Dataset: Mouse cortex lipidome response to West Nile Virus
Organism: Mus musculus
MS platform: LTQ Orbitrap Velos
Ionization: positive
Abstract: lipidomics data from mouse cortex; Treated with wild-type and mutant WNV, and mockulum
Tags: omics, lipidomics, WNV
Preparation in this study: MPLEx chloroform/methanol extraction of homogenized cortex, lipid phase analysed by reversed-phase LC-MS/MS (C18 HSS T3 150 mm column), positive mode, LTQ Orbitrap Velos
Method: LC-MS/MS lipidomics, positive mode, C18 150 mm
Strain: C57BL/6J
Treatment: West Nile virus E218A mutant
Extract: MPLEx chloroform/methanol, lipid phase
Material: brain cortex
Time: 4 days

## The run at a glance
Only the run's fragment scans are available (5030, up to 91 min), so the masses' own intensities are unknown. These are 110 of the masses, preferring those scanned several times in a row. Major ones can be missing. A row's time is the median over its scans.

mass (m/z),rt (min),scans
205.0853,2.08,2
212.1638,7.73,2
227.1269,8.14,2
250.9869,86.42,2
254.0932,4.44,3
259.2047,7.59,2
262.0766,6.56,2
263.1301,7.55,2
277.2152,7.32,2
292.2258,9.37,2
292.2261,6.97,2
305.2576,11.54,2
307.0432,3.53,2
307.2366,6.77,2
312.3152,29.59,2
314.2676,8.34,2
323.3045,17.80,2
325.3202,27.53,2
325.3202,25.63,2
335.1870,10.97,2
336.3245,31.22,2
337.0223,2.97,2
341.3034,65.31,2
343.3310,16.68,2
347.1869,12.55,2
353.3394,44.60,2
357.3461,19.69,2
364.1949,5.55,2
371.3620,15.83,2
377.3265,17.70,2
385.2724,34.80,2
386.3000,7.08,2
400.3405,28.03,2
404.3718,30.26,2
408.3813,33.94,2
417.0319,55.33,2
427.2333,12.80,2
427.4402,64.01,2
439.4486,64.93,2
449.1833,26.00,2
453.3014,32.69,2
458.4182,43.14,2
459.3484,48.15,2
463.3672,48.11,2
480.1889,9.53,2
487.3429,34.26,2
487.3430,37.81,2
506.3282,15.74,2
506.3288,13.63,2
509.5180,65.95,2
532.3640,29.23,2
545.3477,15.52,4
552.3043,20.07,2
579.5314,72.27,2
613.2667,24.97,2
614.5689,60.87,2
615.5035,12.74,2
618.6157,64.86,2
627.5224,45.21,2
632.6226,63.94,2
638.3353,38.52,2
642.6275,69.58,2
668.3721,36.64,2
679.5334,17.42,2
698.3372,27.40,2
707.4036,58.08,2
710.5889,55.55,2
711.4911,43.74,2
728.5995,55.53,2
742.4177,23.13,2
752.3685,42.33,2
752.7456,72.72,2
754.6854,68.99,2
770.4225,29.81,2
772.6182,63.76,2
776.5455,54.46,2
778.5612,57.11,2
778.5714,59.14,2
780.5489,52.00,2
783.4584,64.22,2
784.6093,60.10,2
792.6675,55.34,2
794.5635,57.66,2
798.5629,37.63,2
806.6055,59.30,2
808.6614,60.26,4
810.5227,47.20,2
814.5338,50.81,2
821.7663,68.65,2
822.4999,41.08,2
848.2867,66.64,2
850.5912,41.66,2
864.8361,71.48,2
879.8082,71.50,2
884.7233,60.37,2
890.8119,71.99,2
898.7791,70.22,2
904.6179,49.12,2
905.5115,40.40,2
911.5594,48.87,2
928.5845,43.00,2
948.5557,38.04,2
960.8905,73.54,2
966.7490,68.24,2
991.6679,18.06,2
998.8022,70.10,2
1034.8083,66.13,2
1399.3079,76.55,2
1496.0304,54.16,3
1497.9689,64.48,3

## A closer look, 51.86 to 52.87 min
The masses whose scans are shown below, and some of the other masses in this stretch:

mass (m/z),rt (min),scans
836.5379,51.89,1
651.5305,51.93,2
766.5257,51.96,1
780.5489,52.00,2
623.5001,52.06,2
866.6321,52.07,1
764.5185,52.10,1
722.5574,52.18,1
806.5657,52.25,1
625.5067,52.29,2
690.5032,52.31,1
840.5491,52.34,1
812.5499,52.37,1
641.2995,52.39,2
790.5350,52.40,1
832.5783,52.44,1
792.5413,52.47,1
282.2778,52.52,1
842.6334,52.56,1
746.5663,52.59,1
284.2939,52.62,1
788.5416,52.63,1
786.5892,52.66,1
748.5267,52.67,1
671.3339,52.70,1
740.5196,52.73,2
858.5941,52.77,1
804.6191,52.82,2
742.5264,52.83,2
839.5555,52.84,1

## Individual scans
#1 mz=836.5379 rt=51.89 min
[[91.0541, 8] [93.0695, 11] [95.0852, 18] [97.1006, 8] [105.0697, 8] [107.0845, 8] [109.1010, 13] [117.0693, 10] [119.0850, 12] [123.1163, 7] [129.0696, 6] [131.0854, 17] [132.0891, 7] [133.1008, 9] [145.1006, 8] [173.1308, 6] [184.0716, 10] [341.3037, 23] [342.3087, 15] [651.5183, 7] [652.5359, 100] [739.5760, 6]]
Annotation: Ion formula C46H79NO10P+; adduct and structure open.

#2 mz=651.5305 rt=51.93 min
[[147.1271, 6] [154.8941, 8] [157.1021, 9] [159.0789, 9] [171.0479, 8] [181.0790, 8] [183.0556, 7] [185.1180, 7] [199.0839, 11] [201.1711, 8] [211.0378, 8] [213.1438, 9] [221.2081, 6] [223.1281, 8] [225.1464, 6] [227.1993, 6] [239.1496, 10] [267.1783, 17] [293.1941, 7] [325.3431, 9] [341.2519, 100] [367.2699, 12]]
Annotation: Ion formula C43H71O4+; adduct and structure open. A better scan would help confirm this. Much of the strong signal is not assigned to this ion.

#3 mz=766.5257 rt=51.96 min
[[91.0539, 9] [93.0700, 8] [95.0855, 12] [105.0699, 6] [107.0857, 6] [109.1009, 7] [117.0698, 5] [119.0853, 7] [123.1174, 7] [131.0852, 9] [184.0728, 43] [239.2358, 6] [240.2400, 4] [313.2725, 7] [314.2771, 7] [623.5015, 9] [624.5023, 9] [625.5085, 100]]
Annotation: Tentative composition C43H75NO8P+. What was isolated is the M+2 isotope of that ion.

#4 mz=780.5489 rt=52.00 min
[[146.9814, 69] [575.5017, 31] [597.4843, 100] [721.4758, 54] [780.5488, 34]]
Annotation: Ion C42H80NNaO8P+, likely [M+Na]+ of C42H80NO8P; structure open. Likely class: Glycerophospholipids.
Annotated peaks: 146.9814: C2H5NaO4P+; 721.4758: C39H71NaO8P+ loss of C3H9N; 780.5488: C42H80NNaO8P+ precursor

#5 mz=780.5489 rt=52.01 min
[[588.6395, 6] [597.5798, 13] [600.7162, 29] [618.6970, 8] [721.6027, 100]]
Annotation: Tentative composition C44H79NO8P+. Much of the strong signal is not assigned to this ion.

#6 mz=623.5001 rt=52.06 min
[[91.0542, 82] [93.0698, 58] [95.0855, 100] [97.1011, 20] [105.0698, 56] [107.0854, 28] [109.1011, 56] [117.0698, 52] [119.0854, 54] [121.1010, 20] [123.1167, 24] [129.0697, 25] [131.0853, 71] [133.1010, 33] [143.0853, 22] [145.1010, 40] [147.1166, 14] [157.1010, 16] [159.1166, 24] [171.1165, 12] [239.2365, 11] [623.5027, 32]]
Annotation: Ion formula C41H67O4+; adduct and structure open. Likely class: Glycerolipids.
Annotated peaks: 91.0542: C7H7+; 93.0698: C7H9+; 95.0855: C7H11+; 97.1011: C7H13+; 105.0698: C8H9+; 107.0854: C8H11+; 109.1011: C8H13+; 117.0698: C9H9+; 119.0854: C9H11+; 121.1010: C9H13+; 123.1167: C9H15+; 129.0697: C10H9+; 131.0853: C10H11+; 133.1010: C10H13+; 143.0853: C11H11+; 145.1010: C11H13+; 147.1166: C11H15+; 157.1010: C12H13+; 159.1166: C12H15+; 171.1165: C13H15+; 239.2365: C16H31O+; 623.5027: C41H67O4+ precursor

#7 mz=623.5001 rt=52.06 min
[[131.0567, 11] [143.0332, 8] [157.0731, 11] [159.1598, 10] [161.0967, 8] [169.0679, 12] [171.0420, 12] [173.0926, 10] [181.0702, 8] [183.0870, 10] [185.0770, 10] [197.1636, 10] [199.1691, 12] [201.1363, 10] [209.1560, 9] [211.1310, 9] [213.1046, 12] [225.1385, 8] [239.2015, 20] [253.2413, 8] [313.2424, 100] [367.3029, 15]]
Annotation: Ion formula C41H67O4+; adduct and structure open. A better scan would help confirm this. Much of the strong signal is not assigned to this ion.

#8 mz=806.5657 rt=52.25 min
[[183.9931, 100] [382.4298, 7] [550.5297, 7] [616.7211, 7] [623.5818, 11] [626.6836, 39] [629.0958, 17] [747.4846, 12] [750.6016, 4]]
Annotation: Tentative composition C46H81NO8P+. A better scan would help confirm this.

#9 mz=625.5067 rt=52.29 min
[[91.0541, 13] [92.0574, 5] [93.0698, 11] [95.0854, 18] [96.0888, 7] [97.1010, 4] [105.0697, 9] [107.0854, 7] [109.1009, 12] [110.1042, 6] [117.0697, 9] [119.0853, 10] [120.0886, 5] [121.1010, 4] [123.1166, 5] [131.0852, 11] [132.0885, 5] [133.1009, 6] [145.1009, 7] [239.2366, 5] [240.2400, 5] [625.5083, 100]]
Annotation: Small ions: 145.1009 C11H13+, 133.1009 C10H13+, 131.0852 C10H11+, 123.1166 C9H15+, 121.1010 C9H13+, 119.0853 C9H11+, 117.0697 C9H9+, 109.1009 C8H13+, 107.0854 C8H11+, 105.0697 C8H9+, 97.1010 C7H13+, 95.0854 C7H11+, 93.0698 C7H9+, 91.0541 C7H7+. Possible markers: 91.0541 (benzyl or tropylium).

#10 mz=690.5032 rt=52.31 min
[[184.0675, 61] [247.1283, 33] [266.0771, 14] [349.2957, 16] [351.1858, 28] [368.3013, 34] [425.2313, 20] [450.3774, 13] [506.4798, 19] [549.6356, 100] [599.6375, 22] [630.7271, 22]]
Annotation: Ion formula C37H73NO8P+; adduct and structure open.

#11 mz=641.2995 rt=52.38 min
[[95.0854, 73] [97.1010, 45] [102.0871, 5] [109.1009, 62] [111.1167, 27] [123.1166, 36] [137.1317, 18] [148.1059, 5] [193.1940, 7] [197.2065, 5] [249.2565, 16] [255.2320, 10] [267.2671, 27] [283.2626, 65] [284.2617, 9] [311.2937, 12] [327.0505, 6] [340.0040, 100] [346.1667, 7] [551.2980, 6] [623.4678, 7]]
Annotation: Small ions: 137.1317 C10H17+, 123.1166 C9H15+, 111.1167 C8H15+, 109.1009 C8H13+, 97.1010 C7H13+, 95.0854 C7H11+.

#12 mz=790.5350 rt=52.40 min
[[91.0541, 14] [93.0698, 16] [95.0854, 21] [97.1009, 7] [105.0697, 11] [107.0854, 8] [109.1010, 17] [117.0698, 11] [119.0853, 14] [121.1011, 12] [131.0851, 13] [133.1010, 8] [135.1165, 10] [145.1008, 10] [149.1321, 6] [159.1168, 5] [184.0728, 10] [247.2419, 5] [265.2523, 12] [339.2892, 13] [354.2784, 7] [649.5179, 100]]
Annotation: Ion formula C45H77NO8P+; adduct and structure open. Likely class: Glycerophospholipids.
Annotated peaks: 91.0541: C7H7+; 93.0698: C7H9+; 95.0854: C7H11+; 97.1009: C7H13+; 105.0697: C8H9+; 107.0854: C8H11+; 109.1010: C8H13+; 117.0698: C9H9+; 119.0853: C9H11+; 121.1011: C9H13+; 131.0851: C10H11+; 133.1010: C10H13+; 135.1165: C10H15+; 145.1008: C11H13+; 149.1321: C11H17+; 159.1168: C12H15+; 184.0728: C5H15NO4P+; 247.2419: C18H31+; 265.2523: C18H33O+; 339.2892: C21H39O3+; 354.2784: C24H36NO+; 649.5179: C43H69O4+ loss of C2H8NO4P

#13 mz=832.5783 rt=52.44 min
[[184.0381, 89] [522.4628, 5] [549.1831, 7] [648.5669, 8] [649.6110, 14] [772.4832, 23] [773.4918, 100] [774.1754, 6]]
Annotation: Tentative composition C48H83NO8P+. A better scan would help confirm this.

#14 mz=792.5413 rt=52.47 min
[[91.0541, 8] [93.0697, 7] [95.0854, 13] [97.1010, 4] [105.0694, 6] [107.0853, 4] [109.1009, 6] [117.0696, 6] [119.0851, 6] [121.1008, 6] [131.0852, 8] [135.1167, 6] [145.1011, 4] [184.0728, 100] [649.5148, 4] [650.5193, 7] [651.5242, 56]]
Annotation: Losses from the precursor: C2H8NO4P to 651.5242. Small ions: 135.1167 C10H15+, 131.0852 C10H11+, 121.1008 C9H13+, 119.0851 C9H11+, 117.0696 C9H9+, 109.1009 C8H13+, 105.0694 C8H9+, 95.0854 C7H11+, 93.0697 C7H9+, 91.0541 C7H7+.

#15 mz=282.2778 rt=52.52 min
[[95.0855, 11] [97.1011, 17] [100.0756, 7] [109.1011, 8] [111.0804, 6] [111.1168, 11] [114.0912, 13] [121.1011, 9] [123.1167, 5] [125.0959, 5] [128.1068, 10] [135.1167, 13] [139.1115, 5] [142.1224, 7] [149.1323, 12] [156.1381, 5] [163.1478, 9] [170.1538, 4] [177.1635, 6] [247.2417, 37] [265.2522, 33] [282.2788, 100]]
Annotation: A weak lead: FA 18:1 amide, C18H35NO, [M+H]+.
Annotated peaks: 95.0855: C7H11+ loss of C11H25NO; 97.1011: C7H13+ loss of C11H23NO; 100.0756: C5H10NO+ loss of C13H26; 109.1011: C8H13+ loss of C10H23NO; 111.0804: C7H11O+ loss of C11H25N; 111.1168: C8H15+ loss of C10H21NO; 114.0912: C6H12NO+ loss of C12H24; 121.1011: C9H13+; 123.1167: C9H15+ loss of C9H21NO; 125.0959: C8H13O+ loss of C10H23N; 128.1068: C7H14NO+ loss of C11H22; 135.1167: C10H15+; 139.1115: C9H15O+ loss of C9H21N; 142.1224: C8H16NO+ loss of C10H20; 149.1323: C11H17+; 156.1381: C9H18NO+ loss of C9H18; 170.1538: C10H20NO+ loss of C8H16; 247.2417: C18H31+ loss of H2O + NH3; 265.2522: C18H33O+ loss of NH3; 282.2788: C18H36NO+ precursor

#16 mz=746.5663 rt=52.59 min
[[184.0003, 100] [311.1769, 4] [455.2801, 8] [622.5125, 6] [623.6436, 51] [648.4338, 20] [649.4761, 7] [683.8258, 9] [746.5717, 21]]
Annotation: Probably PC 33:1, C41H80NO8P, as [M+H]+.
Annotated peaks: 184.0003: C3H7NO6P+; 311.1769: C17H28O3P+; 649.4761: C35H70O8P+ loss of C6H11N; 746.5717: C41H81NO8P+ precursor

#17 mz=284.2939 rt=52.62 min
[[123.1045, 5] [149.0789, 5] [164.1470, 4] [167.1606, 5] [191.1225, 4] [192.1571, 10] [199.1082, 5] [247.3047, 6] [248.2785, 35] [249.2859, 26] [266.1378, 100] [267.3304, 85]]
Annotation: Tentative composition C18H38NO+.

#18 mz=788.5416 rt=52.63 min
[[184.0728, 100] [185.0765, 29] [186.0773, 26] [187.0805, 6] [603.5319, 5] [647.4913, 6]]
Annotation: [M+H]+ of PS 36:2, C42H78NO10P.
Annotated peaks: 184.0728: C5H15NO4P+; 603.5319: C39H71O4+ loss of C3H8NO6P

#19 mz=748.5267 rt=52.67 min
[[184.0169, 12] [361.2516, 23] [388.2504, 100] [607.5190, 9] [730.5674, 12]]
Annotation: Tentative composition C43H75NO7P+. A better scan would help confirm this.
Annotated peaks: 361.2516: C26H33O+; 607.5190: C38H72O3P+ loss of C5H3NO4

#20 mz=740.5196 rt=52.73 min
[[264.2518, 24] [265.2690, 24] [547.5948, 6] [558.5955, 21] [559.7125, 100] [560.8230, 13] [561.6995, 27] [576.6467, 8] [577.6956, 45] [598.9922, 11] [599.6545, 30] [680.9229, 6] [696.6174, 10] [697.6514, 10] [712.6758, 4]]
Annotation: Tentative composition C41H75NO8P+. Much of the strong signal is not assigned to this ion.

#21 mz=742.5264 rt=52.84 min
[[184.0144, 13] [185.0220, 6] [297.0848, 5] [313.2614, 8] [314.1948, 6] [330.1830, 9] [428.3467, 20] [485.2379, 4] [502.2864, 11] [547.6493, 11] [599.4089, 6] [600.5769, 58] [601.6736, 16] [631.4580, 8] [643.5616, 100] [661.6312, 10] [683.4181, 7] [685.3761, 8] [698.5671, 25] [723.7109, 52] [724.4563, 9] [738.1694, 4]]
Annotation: Tentative composition C41H75NO8P+. What was isolated is the M+2 isotope of that ion.

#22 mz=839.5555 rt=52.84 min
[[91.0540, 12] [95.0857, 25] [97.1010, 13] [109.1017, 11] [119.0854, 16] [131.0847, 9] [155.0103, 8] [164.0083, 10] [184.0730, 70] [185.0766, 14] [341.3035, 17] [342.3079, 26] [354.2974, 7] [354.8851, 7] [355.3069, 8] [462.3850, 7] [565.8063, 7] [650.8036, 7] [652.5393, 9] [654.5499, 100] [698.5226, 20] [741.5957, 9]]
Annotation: Small ions: 131.0847 C10H11+, 119.0854 C9H11+, 97.1010 C7H13+, 95.0857 C7H11+, 91.0540 C7H7+.

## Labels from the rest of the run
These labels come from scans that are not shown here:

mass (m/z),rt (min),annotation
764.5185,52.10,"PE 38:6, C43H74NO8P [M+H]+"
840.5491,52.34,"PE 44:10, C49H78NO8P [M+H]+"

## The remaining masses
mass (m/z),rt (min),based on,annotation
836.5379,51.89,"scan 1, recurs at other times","probably C46H79NO10P+ (perhaps background, or a peak's tail)"
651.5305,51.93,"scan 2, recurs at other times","probably C43H71O4+ (the spectrum may be mixed) (perhaps background, or a peak's tail)"
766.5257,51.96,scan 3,perhaps an isotope peak of C43H75NO8P+
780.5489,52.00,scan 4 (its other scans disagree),probably C42H80NO8P [M+Na]+
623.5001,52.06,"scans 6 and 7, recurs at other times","C41H67O4+ (perhaps background, or a peak's tail)"
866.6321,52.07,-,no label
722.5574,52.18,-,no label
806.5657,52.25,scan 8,tentatively C46H81NO8P+
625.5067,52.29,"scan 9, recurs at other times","no label (perhaps background, or a peak's tail)"
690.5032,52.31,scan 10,probably C37H73NO8P+
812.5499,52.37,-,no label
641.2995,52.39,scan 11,no label
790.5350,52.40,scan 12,C45H77NO8P+
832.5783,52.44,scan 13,tentatively C48H83NO8P+
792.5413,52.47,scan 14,no label
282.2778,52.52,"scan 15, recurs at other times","tentatively FA 18:1 amide, C18H35NO [M+H]+, usually a lab contaminant (perhaps background, or a peak's tail)"
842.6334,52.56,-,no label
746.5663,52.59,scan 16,"likely PC 33:1, C41H80NO8P [M+H]+"
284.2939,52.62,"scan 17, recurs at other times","tentatively C18H38NO+ (perhaps background, or a peak's tail)"
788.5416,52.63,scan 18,"PS 36:2, C42H78NO10P [M+H]+"
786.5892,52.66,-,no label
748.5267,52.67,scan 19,tentatively C43H75NO7P+
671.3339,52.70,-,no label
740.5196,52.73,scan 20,tentatively C41H75NO8P+ (the spectrum may be mixed)
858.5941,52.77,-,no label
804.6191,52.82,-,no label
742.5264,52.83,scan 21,perhaps an isotope peak of C41H75NO8P+
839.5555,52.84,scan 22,no label